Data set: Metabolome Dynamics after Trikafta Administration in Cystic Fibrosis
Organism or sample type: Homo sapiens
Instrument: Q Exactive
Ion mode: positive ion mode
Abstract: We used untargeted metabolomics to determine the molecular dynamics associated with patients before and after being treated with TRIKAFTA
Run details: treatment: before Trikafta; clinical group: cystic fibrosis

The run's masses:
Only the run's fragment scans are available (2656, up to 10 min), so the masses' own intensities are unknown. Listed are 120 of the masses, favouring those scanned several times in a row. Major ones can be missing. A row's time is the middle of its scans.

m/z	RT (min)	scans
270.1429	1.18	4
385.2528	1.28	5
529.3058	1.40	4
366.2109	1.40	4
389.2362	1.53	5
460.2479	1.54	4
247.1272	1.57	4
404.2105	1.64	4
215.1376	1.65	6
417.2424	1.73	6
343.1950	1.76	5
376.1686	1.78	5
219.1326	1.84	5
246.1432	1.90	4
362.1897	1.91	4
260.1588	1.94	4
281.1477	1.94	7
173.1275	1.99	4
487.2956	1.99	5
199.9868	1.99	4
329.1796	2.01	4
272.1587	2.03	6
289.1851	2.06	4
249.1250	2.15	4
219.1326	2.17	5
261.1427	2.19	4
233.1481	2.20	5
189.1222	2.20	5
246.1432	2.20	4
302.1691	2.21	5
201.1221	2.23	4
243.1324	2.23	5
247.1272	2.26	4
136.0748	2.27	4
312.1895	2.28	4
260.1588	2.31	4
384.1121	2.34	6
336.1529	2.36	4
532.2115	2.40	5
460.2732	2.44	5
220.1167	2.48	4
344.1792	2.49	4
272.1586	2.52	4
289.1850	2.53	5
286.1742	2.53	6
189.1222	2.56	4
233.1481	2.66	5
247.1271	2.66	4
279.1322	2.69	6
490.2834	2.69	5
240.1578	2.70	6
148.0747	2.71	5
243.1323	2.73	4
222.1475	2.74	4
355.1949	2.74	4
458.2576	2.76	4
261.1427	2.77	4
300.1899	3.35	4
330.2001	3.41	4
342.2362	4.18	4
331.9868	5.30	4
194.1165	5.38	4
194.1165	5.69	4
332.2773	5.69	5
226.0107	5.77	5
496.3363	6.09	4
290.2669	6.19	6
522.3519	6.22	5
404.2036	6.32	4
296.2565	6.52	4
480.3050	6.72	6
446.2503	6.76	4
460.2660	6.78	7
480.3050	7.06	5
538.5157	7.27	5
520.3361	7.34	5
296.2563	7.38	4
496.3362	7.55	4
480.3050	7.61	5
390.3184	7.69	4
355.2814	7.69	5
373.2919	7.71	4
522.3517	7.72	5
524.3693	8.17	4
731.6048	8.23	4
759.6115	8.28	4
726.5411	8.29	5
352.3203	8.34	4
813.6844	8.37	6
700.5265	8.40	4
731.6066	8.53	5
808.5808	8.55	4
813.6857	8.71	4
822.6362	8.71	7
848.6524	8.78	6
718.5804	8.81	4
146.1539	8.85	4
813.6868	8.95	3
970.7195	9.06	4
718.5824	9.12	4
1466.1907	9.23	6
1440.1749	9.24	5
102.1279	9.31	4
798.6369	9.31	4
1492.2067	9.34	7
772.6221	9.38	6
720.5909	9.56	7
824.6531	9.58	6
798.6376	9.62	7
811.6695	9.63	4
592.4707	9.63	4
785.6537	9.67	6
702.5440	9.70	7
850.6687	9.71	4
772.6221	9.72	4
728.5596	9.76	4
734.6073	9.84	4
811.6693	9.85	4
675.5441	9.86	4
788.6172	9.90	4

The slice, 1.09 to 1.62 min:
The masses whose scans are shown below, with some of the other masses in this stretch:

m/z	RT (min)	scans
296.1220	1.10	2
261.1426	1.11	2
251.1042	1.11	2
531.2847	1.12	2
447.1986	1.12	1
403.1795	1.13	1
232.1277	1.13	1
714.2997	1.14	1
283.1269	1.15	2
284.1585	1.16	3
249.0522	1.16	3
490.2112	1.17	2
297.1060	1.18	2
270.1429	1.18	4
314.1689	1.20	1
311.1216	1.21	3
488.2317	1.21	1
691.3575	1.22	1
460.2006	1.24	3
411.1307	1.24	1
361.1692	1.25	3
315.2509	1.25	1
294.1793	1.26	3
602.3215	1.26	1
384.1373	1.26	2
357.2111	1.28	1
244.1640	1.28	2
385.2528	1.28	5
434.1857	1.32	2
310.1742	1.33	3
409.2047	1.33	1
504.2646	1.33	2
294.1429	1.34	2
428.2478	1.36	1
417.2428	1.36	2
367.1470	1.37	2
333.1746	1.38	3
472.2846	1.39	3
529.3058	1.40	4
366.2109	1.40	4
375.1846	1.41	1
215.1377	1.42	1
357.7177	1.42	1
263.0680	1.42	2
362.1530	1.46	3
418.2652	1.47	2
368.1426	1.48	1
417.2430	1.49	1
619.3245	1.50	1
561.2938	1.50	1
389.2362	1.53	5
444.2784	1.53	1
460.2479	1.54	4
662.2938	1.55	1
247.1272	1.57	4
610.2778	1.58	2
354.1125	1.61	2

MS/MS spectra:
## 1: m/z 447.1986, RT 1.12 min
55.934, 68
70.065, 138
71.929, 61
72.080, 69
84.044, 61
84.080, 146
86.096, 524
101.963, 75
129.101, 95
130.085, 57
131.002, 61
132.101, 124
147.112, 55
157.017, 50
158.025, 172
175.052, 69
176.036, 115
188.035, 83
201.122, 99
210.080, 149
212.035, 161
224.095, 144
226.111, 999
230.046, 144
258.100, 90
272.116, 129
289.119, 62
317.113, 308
Fragments with one fitting formula: 147.112 C6H15N2O2+, 132.101 C6H14NO2+, 130.085 C6H12NO2+, 129.101 C6H13N2O+, 86.096 C5H12N+, 84.080 C5H10N+, 84.044 C4H6NO+, 72.080 C4H10N+, 70.065 C4H8N+. Often a marker: 86.096 (leucine or isoleucine immonium); isomers are possible. No confident formula. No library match.

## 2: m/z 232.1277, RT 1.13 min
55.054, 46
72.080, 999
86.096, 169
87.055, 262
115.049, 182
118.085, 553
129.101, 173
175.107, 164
[M+H]+ of C9H17N3O4; a weak lead is Gly-Gly-Val, CC(C)C(NC(=O)CNC(=O)CN)C(=O)O or something close to it.
Peak assignments: m/z 175.107 C7H15N2O3+ (C2H3NO lost) | m/z 129.101 C6H13N2O+ | m/z 118.085 C5H12NO2+ | m/z 115.049 C4H7N2O2+ | m/z 87.055 C3H7N2O+ | m/z 86.096 C5H12N+ | m/z 72.080 C4H10N+ | m/z 55.054 C4H7+

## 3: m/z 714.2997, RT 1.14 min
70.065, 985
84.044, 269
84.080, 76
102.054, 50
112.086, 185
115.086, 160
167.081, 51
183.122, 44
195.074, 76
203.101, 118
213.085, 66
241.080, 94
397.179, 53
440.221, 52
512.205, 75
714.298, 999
Fragments with one fitting formula: 115.086 C5H11N2O+, 112.086 C5H10N3+, 102.054 C4H8NO2+, 84.080 C5H10N+, 84.044 C4H6NO+, 70.065 C4H8N+. Often a marker: 84.044 (glutamate or glutamine fragment), 70.065 (proline immonium); isomers are possible. Tentative formulas, best first: C27H48N5O17+ 0.30. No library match.

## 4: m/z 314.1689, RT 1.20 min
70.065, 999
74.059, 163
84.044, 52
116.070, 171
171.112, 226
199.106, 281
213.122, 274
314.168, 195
Likely Thr-Pro-Pro, CC(O)C(N)C(=O)N1CCCC1C(=O)N1CCCC1C(=O)O or a close isomer (C14H23N3O5, [M+H]+). Class: Polypeptides.
Peak assignments: m/z 314.168 C14H24N3O5+ precursor | m/z 213.122 C10H17N2O3+ | m/z 199.106 C9H15N2O3+ | m/z 171.112 C8H15N2O2+ | m/z 116.070 C5H10NO2+ | m/z 84.044 C4H6NO+ | m/z 74.059 C3H8NO+ | m/z 70.065 C4H8N+

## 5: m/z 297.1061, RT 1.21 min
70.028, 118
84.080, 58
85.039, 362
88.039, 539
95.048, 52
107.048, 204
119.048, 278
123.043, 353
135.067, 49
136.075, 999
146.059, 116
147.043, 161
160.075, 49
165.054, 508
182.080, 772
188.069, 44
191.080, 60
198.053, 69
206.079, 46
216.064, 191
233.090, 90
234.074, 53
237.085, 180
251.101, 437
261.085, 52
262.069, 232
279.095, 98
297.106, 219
Likely Aspartyltyrosine, NC(CC(=O)O)C(=O)NC(Cc1ccc(O)cc1)C(=O)O or a close isomer (C13H16N2O6, [M+H]+).
Peak assignments: m/z 297.106 C13H17N2O6+ precursor | m/z 279.095 C13H15N2O5+ (H2O lost) | m/z 262.069 C13H12NO5+ (H2O + NH3 lost) | m/z 261.085 C13H13N2O4+ (2 H2O lost) | m/z 251.101 C12H15N2O4+ (CH2O2 lost) | m/z 237.085 C11H13N2O4+ (C2H4O2 lost) | m/z 234.074 C12H12NO4+ (CH5NO2 lost) | m/z 233.090 C12H13N2O3+ (CH2O2 + H2O lost) | m/z 216.064 C12H10NO3+ | m/z 206.079 C11H12NO3+ (C2H5NO3 lost) | m/z 198.053 C12H8NO2+ | m/z 191.080 C10H11N2O2+ | m/z 188.069 C11H10NO2+ | m/z 182.080 C9H12NO3+ | m/z 165.054 C9H9O3+ | m/z 160.075 C10H10NO+ | m/z 147.043 C9H7O2+ | m/z 146.059 C9H8NO+ | m/z 136.075 C8H10NO+ | m/z 123.043 C7H7O2+ | m/z 119.048 C8H7O+ | m/z 107.048 C7H7O+ | m/z 95.048 C6H7O+ | m/z 88.039 C3H6NO2+ | m/z 85.039 C3H5N2O+ | m/z 84.080 C5H10N+ | m/z 70.028 C3H4NO+

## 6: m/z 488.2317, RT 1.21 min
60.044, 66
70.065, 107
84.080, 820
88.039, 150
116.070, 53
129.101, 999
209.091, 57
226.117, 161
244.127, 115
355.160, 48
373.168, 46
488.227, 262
Likely Ac-SDKP, CC(=O)NC(CO)C(=O)NC(CC(=O)O)C(=O)NC(CCCCN)C(=O)N1CCCC1C(=O)O or a close isomer (C20H33N5O9, [M+H]+).
Peak assignments: m/z 488.227 C20H34N5O9+ precursor | m/z 373.168 C15H25N4O7+ | m/z 244.127 C10H18N3O4+ | m/z 226.117 C10H16N3O3+ | m/z 209.091 C10H13N2O3+ | m/z 129.101 C6H13N2O+ | m/z 116.070 C5H10NO2+ | m/z 88.039 C3H6NO2+ | m/z 84.080 C5H10N+ | m/z 70.065 C4H8N+ | m/z 60.044 C2H6NO+

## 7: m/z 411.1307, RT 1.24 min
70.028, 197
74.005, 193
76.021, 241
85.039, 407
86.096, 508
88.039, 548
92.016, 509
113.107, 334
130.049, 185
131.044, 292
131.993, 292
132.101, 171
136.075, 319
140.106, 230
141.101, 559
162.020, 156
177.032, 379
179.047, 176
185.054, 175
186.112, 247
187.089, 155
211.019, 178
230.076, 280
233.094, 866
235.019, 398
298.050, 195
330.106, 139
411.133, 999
Fragments with one fitting formula: 141.101 C7H13N2O+, 140.106 C8H14NO+, 136.075 C8H10NO+, 130.049 C5H8NO3+, 113.107 C6H13N2+, 88.039 C3H6NO2+, 86.096 C5H12N+, 85.039 C3H5N2O+, 70.028 C3H4NO+. Often a marker: 136.075 (tyrosine immonium), 86.096 (leucine or isoleucine immonium); isomers are possible. Tentative formulas, best first: C17H23N4O6S+ 0.33. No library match.

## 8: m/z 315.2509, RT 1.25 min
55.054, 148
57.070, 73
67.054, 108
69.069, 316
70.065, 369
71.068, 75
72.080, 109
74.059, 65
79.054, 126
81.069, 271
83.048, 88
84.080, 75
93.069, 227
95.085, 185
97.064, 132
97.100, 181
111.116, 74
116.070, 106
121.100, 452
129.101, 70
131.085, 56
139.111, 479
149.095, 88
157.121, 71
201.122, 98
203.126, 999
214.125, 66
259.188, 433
Losses from the precursor: C4H8 to 259.188. Fragments with one fitting formula: 111.116 C8H15+, 97.100 C7H13+, 95.085 C7H11+, 93.069 C7H9+, 84.080 C5H10N+, 81.069 C6H9+, 79.054 C6H7+, 74.059 C3H8NO+, 72.080 C4H10N+, 70.065 C4H8N+, 69.069 C5H9+, 67.054 C5H7+, 57.070 C4H9+, 55.054 C4H7+. Often a marker: 70.065 (proline immonium); isomers are possible. No confident formula. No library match.

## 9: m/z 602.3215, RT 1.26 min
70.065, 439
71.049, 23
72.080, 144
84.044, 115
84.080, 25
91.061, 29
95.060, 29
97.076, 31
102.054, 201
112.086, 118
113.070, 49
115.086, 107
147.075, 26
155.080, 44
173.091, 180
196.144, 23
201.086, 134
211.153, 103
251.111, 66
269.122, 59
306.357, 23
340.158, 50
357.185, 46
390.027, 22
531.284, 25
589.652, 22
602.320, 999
Fragments with one fitting formula: 173.091 C7H13N2O3+, 147.075 C5H11N2O3+, 115.086 C5H11N2O+, 113.070 C5H9N2O+, 112.086 C5H10N3+, 102.054 C4H8NO2+, 97.076 C5H9N2+, 95.060 C5H7N2+, 84.080 C5H10N+, 84.044 C4H6NO+, 72.080 C4H10N+, 71.049 C4H7O+, 70.065 C4H8N+. Often a marker: 84.044 (glutamate or glutamine fragment), 70.065 (proline immonium); isomers are possible. No confident formula. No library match.

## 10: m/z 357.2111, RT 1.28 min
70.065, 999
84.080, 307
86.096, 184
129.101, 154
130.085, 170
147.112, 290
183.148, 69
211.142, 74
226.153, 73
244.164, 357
Likely formula C16H28N4O5 ([M+H]+, ion C16H29N4O5+). This scan alone may not settle the call.
Chance of each structure for C16H28N4O5 [M+H]+: CC(=O)NC(C)C(=O)NC(CCCCN)C(=O)N1CCCC1C(=O)O (in silico): 0.16 | other: 0.84
Peak assignments: m/z 244.164 C11H22N3O3+ | m/z 226.153 C11H20N3O2+ | m/z 211.142 C11H19N2O2+ | m/z 183.148 C10H19N2O+ | m/z 147.112 C6H15N2O2+ | m/z 130.085 C6H12NO2+ | m/z 129.101 C6H13N2O+ | m/z 86.096 C5H12N+ | m/z 84.080 C5H10N+ | m/z 70.065 C4H8N+

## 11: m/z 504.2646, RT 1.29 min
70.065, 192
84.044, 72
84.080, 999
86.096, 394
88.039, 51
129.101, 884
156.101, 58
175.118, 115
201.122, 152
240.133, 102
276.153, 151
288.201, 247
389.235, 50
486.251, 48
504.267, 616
Fragments with one fitting formula: 129.101 C6H13N2O+, 88.039 C3H6NO2+, 86.096 C5H12N+, 84.080 C5H10N+, 84.044 C4H6NO+, 70.065 C4H8N+. Often a marker: 86.096 (leucine or isoleucine immonium), 84.080 (lysine or pipecolate immonium), 70.065 (proline immonium); isomers are possible. Tentative formulas, best first: C21H38N5O9+ 0.09. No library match.

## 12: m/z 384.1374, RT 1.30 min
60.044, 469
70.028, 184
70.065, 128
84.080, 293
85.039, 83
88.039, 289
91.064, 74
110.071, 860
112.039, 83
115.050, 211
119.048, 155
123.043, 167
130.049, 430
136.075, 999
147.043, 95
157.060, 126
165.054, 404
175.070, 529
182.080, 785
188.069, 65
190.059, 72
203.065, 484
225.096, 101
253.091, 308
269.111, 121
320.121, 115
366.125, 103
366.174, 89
[M+H]+ of C16H21N3O8; a weak lead is Asp-Ser-Tyr, NC(CC(=O)O)C(=O)NC(CO)C(=O)NC(Cc1ccc(O)cc1)C(=O)O or something close to it.
Peak assignments: m/z 366.125 C16H20N3O7+ (H2O lost) | m/z 320.121 C15H18N3O5+ (CH2O2 + H2O lost) | m/z 269.111 C12H17N2O5+ | m/z 253.091 C9H17O8+ | m/z 225.096 C8H17O7+ | m/z 203.065 C7H11N2O5+ | m/z 190.059 C9H8N3O2+ | m/z 188.069 C11H10NO2+ | m/z 182.080 C9H12NO3+ | m/z 175.070 C6H11N2O4+ | m/z 165.054 C9H9O3+ | m/z 157.060 C6H9N2O3+ | m/z 147.043 C9H7O2+ | m/z 136.075 C8H10NO+ | m/z 130.049 C5H8NO3+ | m/z 123.043 C7H7O2+ | m/z 119.048 C8H7O+ | m/z 115.050 C4H7N2O2+ | m/z 112.039 C5H6NO2+ | m/z 110.071 C5H8N3+ | m/z 88.039 C3H6NO2+ | m/z 85.039 C3H5N2O+ | m/z 84.080 C5H10N+ | m/z 70.065 C4H8N+ | m/z 70.028 C3H4NO+ | m/z 60.044 C2H6NO+

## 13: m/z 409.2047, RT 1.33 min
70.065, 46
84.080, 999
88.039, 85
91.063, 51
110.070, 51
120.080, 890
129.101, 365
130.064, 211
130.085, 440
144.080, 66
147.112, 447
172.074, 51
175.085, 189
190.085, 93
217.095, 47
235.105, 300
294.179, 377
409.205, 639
[M+H]+ of C19H28N4O6; a weak lead is Asp-Phe-Lys, NCCCCC(NC(=O)C(Cc1ccccc1)NC(=O)C(N)CC(=O)O)C(=O)O or something close to it.
Peak assignments: m/z 409.205 C19H29N4O6+ precursor | m/z 294.179 C15H24N3O3+ | m/z 235.105 C12H15N2O3+ | m/z 217.095 C12H13N2O2+ | m/z 190.085 C11H12NO2+ | m/z 175.085 C10H11N2O+ | m/z 172.074 C11H10NO+ | m/z 147.112 C6H15N2O2+ | m/z 144.080 C10H10N+ | m/z 130.085 C6H12NO2+ | m/z 130.064 C9H8N+ | m/z 129.101 C6H13N2O+ | m/z 120.080 C8H10N+ | m/z 110.070 C5H8N3+ | m/z 88.039 C3H6NO2+ | m/z 84.080 C5H10N+ | m/z 70.065 C4H8N+

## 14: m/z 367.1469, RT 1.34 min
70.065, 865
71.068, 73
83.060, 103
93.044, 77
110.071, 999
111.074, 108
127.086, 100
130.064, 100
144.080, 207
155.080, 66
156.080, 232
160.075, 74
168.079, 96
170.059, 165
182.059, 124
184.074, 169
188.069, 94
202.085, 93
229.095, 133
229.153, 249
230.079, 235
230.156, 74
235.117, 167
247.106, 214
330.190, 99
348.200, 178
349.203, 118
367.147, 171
Ion formula probably C17H23N2O7+. This scan alone may not settle the call.
Peak assignments: m/z 367.147 C17H23N2O7+ precursor | m/z 247.106 C13H15N2O3+ | m/z 235.117 C10H19O6+ | m/z 230.079 C13H12NO3+ | m/z 229.095 C13H13N2O2+ | m/z 202.085 C12H12NO2+ | m/z 188.069 C11H10NO2+ | m/z 182.059 C12H8NO+ | m/z 170.059 C11H8NO+ | m/z 168.079 C12H10N+ | m/z 160.075 C10H10NO+ | m/z 156.080 C11H10N+ | m/z 155.080 C7H11N2O2+ | m/z 144.080 C10H10N+ | m/z 130.064 C9H8N+ | m/z 127.086 C6H11N2O+ | m/z 93.044 C5H5N2+ | m/z 83.060 C4H7N2+ | m/z 70.065 C4H8N+

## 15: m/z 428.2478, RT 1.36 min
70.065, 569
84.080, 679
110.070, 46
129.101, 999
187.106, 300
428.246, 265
Ion formula probably C19H34N5O6+. Another ion of the same compound would help confirm this.
Peak assignments: m/z 428.246 C19H34N5O6+ precursor | m/z 187.106 C8H15N2O3+ | m/z 129.101 C6H13N2O+ | m/z 110.070 C5H8N3+ | m/z 84.080 C5H10N+ | m/z 70.065 C4H8N+

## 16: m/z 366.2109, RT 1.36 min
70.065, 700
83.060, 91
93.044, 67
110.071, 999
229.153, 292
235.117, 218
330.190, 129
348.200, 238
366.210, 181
Likely formula C17H27N5O4 ([M+H]+, ion C17H28N5O4+).
Chance of each structure for C17H27N5O4 [M+H]+: CC(C)CC(NC(=O)C1CCCN1C(=O)C(N)Cc1cnc[nH]1)C(=O)O: 0.28 | CCC(C)C(NC(=O)C1CCCN1C(=O)C(N)Cc1cnc[nH]1)C(=O)O: 0.17 | other: 0.55
Peak assignments: m/z 366.210 C17H28N5O4+ precursor | m/z 348.200 C17H26N5O3+ (H2O lost) | m/z 330.190 C17H24N5O2+ (2 H2O lost) | m/z 235.117 C11H15N4O2+ | m/z 229.153 C11H21N2O3+ | m/z 110.071 C5H8N3+ | m/z 93.044 C5H5N2+ | m/z 83.060 C4H7N2+ | m/z 70.065 C4H8N+

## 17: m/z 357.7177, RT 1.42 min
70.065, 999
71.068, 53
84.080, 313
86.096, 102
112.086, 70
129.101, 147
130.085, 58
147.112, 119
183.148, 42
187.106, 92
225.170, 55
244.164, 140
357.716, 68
Fragments with one fitting formula: 147.112 C6H15N2O2+, 130.085 C6H12NO2+, 129.101 C6H13N2O+, 86.096 C5H12N+, 84.080 C5H10N+, 70.065 C4H8N+. Often a marker: 84.080 (lysine or pipecolate immonium), 70.065 (proline immonium); isomers are possible. No confident formula. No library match.

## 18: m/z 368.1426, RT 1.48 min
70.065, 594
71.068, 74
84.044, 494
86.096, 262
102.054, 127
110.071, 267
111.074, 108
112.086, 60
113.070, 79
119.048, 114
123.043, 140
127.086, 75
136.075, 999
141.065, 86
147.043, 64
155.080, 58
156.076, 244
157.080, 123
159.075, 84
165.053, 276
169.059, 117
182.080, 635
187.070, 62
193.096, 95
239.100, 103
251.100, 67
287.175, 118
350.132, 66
Likely Glu-Gly-Tyr, NC(CCC(=O)O)C(=O)NCC(=O)NC(Cc1ccc(O)cc1)C(=O)O or a close isomer (C16H21N3O7, [M+H]+).
Peak assignments: m/z 350.132 C16H20N3O6+ (H2O lost) | m/z 251.100 C12H15N2O4+ | m/z 239.100 C11H15N2O4+ | m/z 193.096 C10H13N2O2+ | m/z 187.070 C7H11N2O4+ | m/z 182.080 C9H12NO3+ | m/z 169.059 C7H9N2O3+ | m/z 165.053 C9H9O3+ | m/z 159.075 C6H11N2O3+ | m/z 156.076 C6H10N3O2+ | m/z 155.080 C7H11N2O2+ | m/z 147.043 C9H7O2+ | m/z 141.065 C6H9N2O2+ | m/z 136.075 C8H10NO+ | m/z 127.086 C6H11N2O+ | m/z 123.043 C7H7O2+ | m/z 119.048 C8H7O+ | m/z 113.070 C5H9N2O+ | m/z 112.086 C5H10N3+ | m/z 110.071 C5H8N3+ | m/z 102.054 C4H8NO2+ | m/z 86.096 C5H12N+ | m/z 84.044 C4H6NO+ | m/z 70.065 C4H8N+

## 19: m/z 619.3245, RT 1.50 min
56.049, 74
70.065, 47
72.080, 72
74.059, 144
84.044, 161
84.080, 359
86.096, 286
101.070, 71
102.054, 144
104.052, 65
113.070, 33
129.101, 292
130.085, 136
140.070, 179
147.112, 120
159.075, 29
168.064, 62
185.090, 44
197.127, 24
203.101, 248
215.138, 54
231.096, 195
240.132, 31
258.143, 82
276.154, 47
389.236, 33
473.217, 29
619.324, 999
Likely formula C26H46N6O11 ([M+H]+, ion C26H47N6O11+).
Chance of each structure for C26H46N6O11 [M+H]+: CC(C)CC(NC(=O)C(CCC(=O)O)NC(=O)C(N)C(C)O)C(=O)NC(CCC(=O)O)C(=O)NC(CCCCN)C(=O)O (in silico): 0.14 | other: 0.86
Peak assignments: m/z 619.324 C26H47N6O11+ precursor | m/z 473.217 C15H33N6O11+ | m/z 389.236 C17H33N4O6+ | m/z 276.154 C11H22N3O5+ | m/z 258.143 C11H20N3O4+ | m/z 240.132 C11H18N3O3+ | m/z 231.096 C9H15N2O5+ | m/z 215.138 C10H19N2O3+ | m/z 203.101 C8H15N2O4+ | m/z 197.127 C10H17N2O2+ | m/z 185.090 C8H13N2O3+ | m/z 168.064 C8H10NO3+ | m/z 159.075 C6H11N2O3+ | m/z 147.112 C6H15N2O2+ | m/z 140.070 C7H10NO2+ | m/z 130.085 C6H12NO2+ | m/z 129.101 C6H13N2O+ | m/z 113.070 C5H9N2O+ | m/z 102.054 C4H8NO2+ | m/z 101.070 C4H9N2O+ | m/z 86.096 C5H12N+ | m/z 84.080 C5H10N+ | m/z 84.044 C4H6NO+ | m/z 74.059 C3H8NO+ | m/z 72.080 C4H10N+ | m/z 70.065 C4H8N+ | m/z 56.049 C3H6N+

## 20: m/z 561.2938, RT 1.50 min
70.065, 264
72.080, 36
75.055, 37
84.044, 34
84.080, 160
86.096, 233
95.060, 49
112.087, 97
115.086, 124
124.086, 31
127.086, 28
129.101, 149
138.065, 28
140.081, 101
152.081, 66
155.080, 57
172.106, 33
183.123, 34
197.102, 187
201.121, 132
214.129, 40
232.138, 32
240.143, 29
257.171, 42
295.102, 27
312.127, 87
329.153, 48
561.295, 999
Fragments with one fitting formula: 172.106 C7H14N3O2+, 152.081 C7H10N3O+, 140.081 C6H10N3O+, 138.065 C6H8N3O+, 115.086 C5H11N2O+, 95.060 C5H7N2+, 86.096 C5H12N+, 84.080 C5H10N+, 84.044 C4H6NO+, 75.055 C2H7N2O+, 72.080 C4H10N+, 70.065 C4H8N+. Often a marker: 86.096 (leucine or isoleucine immonium), 84.080 (lysine or pipecolate immonium), 70.065 (proline immonium); isomers are possible. No confident formula. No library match.

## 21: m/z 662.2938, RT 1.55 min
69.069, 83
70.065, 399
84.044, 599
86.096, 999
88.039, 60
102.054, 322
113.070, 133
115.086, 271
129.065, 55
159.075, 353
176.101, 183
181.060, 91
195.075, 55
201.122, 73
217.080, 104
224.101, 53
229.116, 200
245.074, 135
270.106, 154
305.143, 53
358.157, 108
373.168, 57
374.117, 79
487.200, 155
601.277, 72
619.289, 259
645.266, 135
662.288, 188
Losses from the precursor: NH3 to 645.266, HNCO to 619.289. Tentative formulas, best first: C25H48N3O17+ 0.53. Assuming C25H48N3O17+: fragment formulas: 645.266 C25H45N2O17+, 619.289 C24H47N2O16+, 601.277 C24H45N2O15+, 487.200 C19H35O14+, 373.168 C14H29O11+, 358.157 C15H24N3O7+, 270.106 C11H16N3O5+, 245.074 C9H13N2O6+, 229.116 C10H17N2O4+, 224.101 C10H14N3O3+, 217.080 C8H13N2O5+, 201.122 C9H17N2O3+, 195.075 C9H11N2O3+, 181.060 C8H9N2O3+, 176.101 C6H14N3O3+, 159.075 C6H11N2O3+, 129.065 C5H9N2O2+, 115.086 C5H11N2O+, 113.070 C5H9N2O+, 102.054 C4H8NO2+, 88.039 C3H6NO2+, 86.096 C5H12N+, 84.044 C4H6NO+, 70.065 C4H8N+, 69.069 C5H9+. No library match.

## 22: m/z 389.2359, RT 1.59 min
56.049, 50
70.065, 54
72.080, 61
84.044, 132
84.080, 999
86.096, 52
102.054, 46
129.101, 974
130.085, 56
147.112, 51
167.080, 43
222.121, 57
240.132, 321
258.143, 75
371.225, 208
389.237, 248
[M+H]+ of C17H32N4O6; a weak lead is Glu-Lys-Leu, CC(C)CC(NC(=O)C(CCCCN)NC(=O)C(N)CCC(=O)O)C(=O)O or something close to it.
Chance of each structure for C17H32N4O6 [M+H]+: Glu-Lys-Leu, CC(C)CC(NC(=O)C(CCCCN)NC(=O)C(N)CCC(=O)O)C(=O)O: 0.15 | Glu-Lys-Ile, CCC(C)C(NC(=O)C(CCCCN)NC(=O)C(N)CCC(=O)O)C(=O)O: 0.05 | other: 0.80
Peak assignments: m/z 389.237 C17H33N4O6+ precursor | m/z 371.225 C17H31N4O5+ (H2O lost) | m/z 258.143 C11H20N3O4+ | m/z 240.132 C11H18N3O3+ | m/z 167.080 C8H11N2O2+ | m/z 147.112 C6H15N2O2+ | m/z 130.085 C6H12NO2+ | m/z 129.101 C6H13N2O+ | m/z 102.054 C4H8NO2+ | m/z 86.096 C5H12N+ | m/z 84.080 C5H10N+ | m/z 84.044 C4H6NO+ | m/z 72.080 C4H10N+ | m/z 70.065 C4H8N+ | m/z 56.049 C3H6N+

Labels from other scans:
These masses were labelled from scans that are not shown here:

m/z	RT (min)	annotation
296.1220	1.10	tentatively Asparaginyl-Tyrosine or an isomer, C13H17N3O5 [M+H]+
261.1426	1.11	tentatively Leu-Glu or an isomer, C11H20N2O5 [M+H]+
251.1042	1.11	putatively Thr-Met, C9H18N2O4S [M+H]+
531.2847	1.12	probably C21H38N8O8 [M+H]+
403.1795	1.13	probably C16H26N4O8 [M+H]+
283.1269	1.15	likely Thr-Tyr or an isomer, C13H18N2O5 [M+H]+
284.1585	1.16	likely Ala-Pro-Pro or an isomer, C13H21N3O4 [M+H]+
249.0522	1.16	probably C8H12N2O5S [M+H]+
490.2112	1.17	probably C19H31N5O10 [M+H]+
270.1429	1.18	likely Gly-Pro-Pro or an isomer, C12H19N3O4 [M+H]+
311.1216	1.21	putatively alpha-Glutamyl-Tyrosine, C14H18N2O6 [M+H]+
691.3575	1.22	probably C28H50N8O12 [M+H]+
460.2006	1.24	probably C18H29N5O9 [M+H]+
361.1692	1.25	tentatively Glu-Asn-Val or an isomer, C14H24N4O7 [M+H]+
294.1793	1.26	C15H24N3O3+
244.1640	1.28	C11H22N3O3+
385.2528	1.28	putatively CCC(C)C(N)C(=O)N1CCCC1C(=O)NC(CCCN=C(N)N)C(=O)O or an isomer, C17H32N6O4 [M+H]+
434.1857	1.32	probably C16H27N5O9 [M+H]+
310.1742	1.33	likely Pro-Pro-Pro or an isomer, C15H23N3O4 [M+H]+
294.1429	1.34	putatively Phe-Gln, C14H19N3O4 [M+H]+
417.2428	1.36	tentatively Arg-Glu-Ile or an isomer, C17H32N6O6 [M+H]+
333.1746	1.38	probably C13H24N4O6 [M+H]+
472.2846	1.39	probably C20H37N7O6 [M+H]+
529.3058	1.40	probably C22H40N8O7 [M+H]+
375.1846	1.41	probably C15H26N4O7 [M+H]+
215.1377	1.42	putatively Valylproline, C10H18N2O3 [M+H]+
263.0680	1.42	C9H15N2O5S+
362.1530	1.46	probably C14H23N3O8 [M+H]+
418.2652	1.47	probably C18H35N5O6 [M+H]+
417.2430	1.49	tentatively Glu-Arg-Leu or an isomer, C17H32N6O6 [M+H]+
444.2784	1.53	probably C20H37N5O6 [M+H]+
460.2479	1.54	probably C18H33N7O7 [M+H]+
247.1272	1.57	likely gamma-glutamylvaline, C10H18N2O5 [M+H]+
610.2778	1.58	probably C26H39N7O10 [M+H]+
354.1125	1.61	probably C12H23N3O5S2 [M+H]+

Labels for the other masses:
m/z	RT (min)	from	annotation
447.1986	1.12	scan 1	unknown
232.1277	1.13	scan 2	tentatively Gly-Gly-Val or an isomer, C9H17N3O4 [M+H]+
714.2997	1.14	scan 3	unknown
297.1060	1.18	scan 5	likely Aspartyltyrosine or an isomer, C13H16N2O6 [M+H]+
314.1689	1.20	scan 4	likely Thr-Pro-Pro or an isomer, C14H23N3O5 [M+H]+
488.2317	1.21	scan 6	likely Ac-SDKP or an isomer, C20H33N5O9 [M+H]+
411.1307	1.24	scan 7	unknown
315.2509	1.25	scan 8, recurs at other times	unknown (perhaps background, or a peak's tail)
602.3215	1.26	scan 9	unknown
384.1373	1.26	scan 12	tentatively Asp-Ser-Tyr or an isomer, C16H21N3O8 [M+H]+
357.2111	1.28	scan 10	probably C16H28N4O5 [M+H]+
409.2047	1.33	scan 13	tentatively Asp-Phe-Lys or an isomer, C19H28N4O6 [M+H]+
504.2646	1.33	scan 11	unknown
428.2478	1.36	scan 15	tentatively C19H34N5O6+
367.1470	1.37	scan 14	tentatively C17H23N2O7+
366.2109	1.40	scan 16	probably C17H27N5O4 [M+H]+
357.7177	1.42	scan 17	unknown
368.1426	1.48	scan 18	likely Glu-Gly-Tyr or an isomer, C16H21N3O7 [M+H]+
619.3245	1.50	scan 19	probably C26H46N6O11 [M+H]+
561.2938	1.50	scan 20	unknown
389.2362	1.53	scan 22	tentatively Glu-Lys-Leu or an isomer, C17H32N4O6 [M+H]+
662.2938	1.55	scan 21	unknown